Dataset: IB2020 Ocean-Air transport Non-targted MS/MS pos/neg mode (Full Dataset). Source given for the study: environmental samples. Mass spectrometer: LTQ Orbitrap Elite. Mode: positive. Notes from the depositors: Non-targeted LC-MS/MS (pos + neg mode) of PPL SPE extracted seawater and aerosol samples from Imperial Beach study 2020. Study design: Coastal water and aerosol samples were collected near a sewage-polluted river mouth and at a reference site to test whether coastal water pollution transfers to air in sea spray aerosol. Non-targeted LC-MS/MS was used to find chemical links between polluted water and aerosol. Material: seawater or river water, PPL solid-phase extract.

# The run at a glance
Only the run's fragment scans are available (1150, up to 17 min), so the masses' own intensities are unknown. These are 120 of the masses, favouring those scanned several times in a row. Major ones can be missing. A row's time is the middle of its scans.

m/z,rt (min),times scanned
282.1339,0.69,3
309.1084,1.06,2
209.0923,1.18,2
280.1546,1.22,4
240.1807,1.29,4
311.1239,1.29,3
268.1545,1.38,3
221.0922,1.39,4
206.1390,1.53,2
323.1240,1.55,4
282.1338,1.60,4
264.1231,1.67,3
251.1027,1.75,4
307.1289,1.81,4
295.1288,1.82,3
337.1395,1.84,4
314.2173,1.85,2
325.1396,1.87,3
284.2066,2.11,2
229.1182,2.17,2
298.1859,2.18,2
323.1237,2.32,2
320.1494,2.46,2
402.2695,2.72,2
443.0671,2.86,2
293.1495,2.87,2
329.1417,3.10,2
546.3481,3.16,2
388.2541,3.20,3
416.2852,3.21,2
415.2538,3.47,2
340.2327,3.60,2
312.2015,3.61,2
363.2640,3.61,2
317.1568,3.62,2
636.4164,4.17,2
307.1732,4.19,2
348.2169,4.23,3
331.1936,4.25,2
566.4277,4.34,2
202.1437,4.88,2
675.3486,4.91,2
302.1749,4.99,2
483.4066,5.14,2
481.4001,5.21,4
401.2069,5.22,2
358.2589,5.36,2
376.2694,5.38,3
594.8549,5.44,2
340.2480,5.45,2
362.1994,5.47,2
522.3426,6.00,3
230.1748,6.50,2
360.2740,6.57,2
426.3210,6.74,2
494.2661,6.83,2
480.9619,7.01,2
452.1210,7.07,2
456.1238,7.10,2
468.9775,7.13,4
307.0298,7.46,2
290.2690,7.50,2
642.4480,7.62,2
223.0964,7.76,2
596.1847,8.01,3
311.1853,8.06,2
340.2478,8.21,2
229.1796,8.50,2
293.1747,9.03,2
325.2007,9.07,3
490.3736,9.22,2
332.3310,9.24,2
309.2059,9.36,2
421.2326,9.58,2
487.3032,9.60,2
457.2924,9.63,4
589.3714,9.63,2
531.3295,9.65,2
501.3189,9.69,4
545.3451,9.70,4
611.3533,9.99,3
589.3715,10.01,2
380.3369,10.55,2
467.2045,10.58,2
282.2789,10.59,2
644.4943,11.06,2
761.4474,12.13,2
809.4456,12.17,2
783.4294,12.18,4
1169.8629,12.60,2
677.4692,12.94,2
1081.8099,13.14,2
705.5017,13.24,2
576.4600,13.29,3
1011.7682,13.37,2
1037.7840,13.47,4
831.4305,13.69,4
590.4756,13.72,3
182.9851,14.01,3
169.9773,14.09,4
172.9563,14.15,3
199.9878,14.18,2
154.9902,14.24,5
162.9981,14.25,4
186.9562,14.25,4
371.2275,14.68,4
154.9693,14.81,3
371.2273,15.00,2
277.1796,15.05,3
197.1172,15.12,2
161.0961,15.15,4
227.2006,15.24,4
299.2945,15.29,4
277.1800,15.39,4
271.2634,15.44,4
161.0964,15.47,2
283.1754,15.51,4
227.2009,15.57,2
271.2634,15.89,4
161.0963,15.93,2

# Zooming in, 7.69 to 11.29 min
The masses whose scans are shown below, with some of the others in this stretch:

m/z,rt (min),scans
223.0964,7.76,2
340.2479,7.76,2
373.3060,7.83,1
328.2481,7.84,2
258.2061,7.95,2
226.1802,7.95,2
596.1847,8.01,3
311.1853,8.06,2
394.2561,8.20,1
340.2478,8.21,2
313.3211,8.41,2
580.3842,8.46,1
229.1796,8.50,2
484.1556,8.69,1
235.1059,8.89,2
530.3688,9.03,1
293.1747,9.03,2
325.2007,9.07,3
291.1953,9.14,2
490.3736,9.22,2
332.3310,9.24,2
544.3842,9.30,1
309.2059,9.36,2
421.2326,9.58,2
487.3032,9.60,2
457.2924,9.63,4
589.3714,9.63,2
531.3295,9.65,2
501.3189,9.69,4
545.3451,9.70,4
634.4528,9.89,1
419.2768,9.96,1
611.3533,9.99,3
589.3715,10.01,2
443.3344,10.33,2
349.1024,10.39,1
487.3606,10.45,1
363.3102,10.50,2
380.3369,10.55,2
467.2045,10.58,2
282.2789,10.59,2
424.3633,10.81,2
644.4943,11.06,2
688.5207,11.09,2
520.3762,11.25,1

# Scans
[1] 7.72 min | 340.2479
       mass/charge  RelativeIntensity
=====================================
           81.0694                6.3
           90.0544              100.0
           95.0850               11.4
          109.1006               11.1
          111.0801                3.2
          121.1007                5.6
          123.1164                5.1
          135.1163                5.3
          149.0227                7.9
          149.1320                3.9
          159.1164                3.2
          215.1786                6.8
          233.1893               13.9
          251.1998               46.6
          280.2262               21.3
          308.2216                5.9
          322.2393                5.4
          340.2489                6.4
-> Assigned product ions: 280.2262 C17H30NO2+, 251.1998 C16H27O2+, 233.1893 C16H25O+, 109.1006 C8H13+, 95.0850 C7H11+, 90.0544 C3H8NO2+. A weak lead: FA 16:2;O amide of alanine, C19H33NO4, [M+H]+.

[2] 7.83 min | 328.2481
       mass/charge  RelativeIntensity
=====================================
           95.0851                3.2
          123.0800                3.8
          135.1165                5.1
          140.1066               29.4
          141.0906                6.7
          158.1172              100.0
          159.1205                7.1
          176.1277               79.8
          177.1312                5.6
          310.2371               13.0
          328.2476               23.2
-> C18H33NO4, [M+H]+, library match (level 2). SMILES CC(C)CC1NC(=O)CCCCCCCC(C)OC(=O)CC1O

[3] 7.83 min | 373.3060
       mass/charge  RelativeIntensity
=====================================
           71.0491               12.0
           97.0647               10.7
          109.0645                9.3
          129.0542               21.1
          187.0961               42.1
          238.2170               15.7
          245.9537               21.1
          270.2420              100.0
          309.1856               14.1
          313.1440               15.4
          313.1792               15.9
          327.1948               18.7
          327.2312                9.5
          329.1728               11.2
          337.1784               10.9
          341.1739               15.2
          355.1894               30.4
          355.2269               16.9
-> Fragment formulas: 270.2420 C16H32NO2+, 187.0961 C9H15O4+, 129.0542 C6H9O3+, 109.0645 C7H9O+, 97.0647 C6H9O+, 71.0491 C4H7O+. Best ion formula, uncertain: C20H41N2O4+.

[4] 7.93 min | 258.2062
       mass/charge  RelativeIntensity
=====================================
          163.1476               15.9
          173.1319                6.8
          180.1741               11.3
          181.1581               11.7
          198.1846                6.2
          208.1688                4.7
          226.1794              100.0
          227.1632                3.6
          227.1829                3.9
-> The ion is C14H28NO3+. Likely class: Fatty Acyls.

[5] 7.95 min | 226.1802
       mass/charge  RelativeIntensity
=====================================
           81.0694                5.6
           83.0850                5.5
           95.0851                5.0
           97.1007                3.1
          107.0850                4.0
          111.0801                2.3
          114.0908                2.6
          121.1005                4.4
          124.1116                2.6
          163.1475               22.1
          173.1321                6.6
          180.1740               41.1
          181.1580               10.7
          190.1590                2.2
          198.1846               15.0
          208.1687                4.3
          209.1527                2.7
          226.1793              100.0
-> Peaks explained: 180.1740 C12H22N+, 163.1475 C12H19+. The ion is C13H24NO2+.

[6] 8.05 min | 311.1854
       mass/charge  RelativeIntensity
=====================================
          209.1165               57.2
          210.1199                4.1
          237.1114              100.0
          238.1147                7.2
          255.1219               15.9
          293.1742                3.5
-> Best ion formula, uncertain: C17H27O5+.

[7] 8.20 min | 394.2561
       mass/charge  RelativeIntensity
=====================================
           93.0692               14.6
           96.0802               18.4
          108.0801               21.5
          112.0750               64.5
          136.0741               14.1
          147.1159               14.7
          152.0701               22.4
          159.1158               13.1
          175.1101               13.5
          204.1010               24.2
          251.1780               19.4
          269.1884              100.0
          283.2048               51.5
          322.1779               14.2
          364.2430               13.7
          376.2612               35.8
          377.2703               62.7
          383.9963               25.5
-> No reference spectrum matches. Formula: undetermined. Small ions: 152.0701 C8H10NO2+, 147.1159 C11H15+, 112.0750 C6H10NO+, 108.0801 C7H10N+, 96.0802 C6H10N+.

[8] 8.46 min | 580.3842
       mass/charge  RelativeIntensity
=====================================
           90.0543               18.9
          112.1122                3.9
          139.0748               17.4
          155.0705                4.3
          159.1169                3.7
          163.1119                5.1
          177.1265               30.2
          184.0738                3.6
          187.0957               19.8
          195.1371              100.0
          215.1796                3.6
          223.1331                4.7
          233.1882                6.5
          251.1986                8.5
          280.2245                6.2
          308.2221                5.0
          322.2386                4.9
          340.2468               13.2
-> Best ion formula, uncertain: C32H54NO8+.

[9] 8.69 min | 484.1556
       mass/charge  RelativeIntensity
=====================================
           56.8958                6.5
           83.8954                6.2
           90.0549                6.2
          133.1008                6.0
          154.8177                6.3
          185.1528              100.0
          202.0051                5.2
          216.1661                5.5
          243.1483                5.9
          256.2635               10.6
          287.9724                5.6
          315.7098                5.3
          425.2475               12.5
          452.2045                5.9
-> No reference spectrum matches. Tentative formulas, best first: C26H28Cl2N3O2+ 0.12. Small ions: 133.1008 C10H13+, 90.0549 C3H8NO2+.

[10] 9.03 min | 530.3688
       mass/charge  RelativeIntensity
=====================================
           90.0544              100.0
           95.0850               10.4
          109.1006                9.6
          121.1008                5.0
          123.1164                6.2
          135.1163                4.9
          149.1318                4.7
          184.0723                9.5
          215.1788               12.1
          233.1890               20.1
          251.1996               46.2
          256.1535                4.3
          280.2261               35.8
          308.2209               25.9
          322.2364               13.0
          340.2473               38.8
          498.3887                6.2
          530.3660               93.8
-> Best ion formula, uncertain: C28H52NO8+.

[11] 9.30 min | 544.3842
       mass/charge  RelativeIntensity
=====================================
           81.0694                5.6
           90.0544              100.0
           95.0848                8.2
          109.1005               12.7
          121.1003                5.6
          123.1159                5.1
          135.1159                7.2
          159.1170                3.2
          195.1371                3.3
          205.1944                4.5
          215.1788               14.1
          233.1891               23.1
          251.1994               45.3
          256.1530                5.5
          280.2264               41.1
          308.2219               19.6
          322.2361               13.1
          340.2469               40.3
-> Assigned ions: 340.2469 C19H34NO4+, 280.2264 C17H30NO2+, 251.1994 C16H27O2+, 90.0544 C3H8NO2+. Likely formula C29H53NO8 ([M+H]+, ion C29H54NO8+).

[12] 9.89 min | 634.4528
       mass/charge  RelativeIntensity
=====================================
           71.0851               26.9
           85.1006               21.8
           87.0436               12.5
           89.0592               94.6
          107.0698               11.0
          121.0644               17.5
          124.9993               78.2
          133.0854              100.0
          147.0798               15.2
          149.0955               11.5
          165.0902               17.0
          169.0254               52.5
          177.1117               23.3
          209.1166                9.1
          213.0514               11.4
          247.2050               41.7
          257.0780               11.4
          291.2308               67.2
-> [M+NH4]+ of C33H60O10; best candidate, uncertain: Nonoxynol-9, CCCCCCCCCc1ccc(OCCOCCOCCOCCOCCOCCOCCOCCOCCO)cc1. Likely class: Phenol ethers.
Chance of each structure for C33H60O10 [M+NH4]+:
58% Nonoxynol-9, CCCCCCCCCc1ccc(OCCOCCOCCOCCOCCOCCOCCOCCOCCO)cc1
6% CCC(C)CCC(CC)c1ccc(OCCOCCOCCOCCOCCOCCOCCOCCOCCO)cc1
5% CCC(C)CC(C)(CC)c1ccc(OCCOCCOCCOCCOCCOCCOCCOCCOCCO)cc1
3% CCCCCCCCCc1ccccc1OCCOCCOCCOCCOCCOCCOCCOCCOCCO
28% none of these

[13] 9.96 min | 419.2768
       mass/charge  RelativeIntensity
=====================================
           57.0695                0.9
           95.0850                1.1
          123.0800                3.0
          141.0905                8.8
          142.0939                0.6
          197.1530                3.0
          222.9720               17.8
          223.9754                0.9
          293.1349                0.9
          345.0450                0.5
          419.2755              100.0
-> The ion is C23H40NaO5+. This ion alone may not settle the call.

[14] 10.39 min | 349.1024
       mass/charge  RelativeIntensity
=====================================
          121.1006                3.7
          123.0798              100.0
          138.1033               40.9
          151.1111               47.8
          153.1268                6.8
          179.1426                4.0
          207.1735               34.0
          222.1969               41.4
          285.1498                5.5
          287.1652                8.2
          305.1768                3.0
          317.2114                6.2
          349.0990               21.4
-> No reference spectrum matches. Formula: undetermined. Small ions: 153.1268 C10H17O+, 151.1111 C10H15O+, 123.0798 C8H11O+.

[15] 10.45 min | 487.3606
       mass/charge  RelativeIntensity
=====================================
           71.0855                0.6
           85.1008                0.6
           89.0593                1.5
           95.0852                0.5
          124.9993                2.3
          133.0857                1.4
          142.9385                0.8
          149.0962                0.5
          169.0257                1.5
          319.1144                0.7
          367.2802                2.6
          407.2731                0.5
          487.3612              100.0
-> Likely formula C25H52O7 ([M+Na]+, ion C25H52NaO7+). Likely class: Organooxygen compounds. This ion alone may not settle the call.

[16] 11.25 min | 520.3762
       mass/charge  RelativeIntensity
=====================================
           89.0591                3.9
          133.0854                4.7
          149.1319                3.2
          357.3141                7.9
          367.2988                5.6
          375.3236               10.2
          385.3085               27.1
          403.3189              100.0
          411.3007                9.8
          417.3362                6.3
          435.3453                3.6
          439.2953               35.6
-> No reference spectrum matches. Tentative formulas, best first: C27H55NO6P+ 0.78. If right, neutral C27H54NO6P, [M+H]+. Assuming C27H55NO6P+: fragments: 439.2953 C25H44O4P+, 403.3189 C26H43O3+.

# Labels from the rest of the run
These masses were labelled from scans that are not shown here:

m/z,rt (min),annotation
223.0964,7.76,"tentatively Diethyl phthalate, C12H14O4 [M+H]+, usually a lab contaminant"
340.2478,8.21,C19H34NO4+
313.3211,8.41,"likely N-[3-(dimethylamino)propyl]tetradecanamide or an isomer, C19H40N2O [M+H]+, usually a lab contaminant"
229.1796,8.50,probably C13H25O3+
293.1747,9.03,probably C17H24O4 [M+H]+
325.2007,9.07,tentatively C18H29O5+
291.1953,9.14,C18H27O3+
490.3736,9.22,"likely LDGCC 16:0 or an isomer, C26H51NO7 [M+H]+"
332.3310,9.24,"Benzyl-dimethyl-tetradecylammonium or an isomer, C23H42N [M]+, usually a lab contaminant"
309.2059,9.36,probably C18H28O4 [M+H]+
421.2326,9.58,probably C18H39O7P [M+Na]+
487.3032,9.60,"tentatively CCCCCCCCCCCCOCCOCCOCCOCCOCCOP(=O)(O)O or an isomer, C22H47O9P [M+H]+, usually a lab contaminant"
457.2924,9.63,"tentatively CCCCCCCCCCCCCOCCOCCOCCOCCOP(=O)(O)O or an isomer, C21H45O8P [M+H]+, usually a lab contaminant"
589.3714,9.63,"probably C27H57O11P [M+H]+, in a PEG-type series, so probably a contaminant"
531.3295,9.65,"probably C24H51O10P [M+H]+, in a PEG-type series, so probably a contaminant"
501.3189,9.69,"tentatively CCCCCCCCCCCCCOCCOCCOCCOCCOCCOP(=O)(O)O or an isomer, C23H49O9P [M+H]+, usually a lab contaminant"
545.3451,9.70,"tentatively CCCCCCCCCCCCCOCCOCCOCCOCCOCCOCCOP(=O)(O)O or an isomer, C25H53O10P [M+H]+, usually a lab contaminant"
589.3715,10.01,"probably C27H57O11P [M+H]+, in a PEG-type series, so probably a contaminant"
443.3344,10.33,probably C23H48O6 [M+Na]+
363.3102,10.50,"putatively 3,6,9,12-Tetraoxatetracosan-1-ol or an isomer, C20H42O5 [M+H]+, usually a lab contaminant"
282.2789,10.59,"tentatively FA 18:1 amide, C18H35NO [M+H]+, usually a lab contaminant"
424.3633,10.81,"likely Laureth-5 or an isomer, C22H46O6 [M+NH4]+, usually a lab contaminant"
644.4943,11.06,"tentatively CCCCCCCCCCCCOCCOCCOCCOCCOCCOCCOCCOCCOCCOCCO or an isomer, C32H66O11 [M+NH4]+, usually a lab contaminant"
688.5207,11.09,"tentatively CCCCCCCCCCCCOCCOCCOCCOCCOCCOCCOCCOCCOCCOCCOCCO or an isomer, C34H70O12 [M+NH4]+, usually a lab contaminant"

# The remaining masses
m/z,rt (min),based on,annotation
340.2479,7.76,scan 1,"tentatively FA 16:2;O amide of alanine, C19H33NO4 [M+H]+"
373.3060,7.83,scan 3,tentatively C20H41N2O4+
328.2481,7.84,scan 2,"putatively CC(C)CC1NC(=O)CCCCCCCC(C)OC(=O)CC1O, C18H33NO4 [M+H]+"
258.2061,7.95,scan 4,C14H28NO3+
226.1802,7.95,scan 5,C13H24NO2+
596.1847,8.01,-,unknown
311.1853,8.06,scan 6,tentatively C17H27O5+
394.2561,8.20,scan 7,unknown
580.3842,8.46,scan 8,tentatively C32H54NO8+
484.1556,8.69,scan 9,unknown
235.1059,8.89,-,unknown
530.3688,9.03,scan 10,tentatively C28H52NO8+
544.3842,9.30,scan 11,probably C29H53NO8 [M+H]+
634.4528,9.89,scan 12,"tentatively Nonoxynol-9, C33H60O10 [M+NH4]+, usually a lab contaminant"
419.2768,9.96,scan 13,probably C23H40NaO5+
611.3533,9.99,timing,"probably [M+Na]+ of the molecule that gives 589.3715 (C27H57O11P), in a PEG-type series, so probably a contaminant"
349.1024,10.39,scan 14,unknown
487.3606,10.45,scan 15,probably C25H52O7 [M+Na]+
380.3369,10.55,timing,"probably [M+NH4]+ of the molecule that gives 363.3102 (putatively 3,6,9,12-Tetraoxatetracosan-1-ol or an isomer), usually a lab contaminant"
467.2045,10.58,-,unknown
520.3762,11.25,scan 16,unknown

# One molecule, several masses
- At 10.01 min, 2 masses probably come from one molecule, C27H57O11P, in a PEG-type series, so probably a contaminant: 589.3715 [M+H]+ and 611.3533 [M+Na]+.
- At 10.50 min, 2 masses probably come from one molecule, putatively 3,6,9,12-Tetraoxatetracosan-1-ol or an isomer (C20H42O5), usually a lab contaminant: 363.3102 [M+H]+ and 380.3369 [M+NH4]+.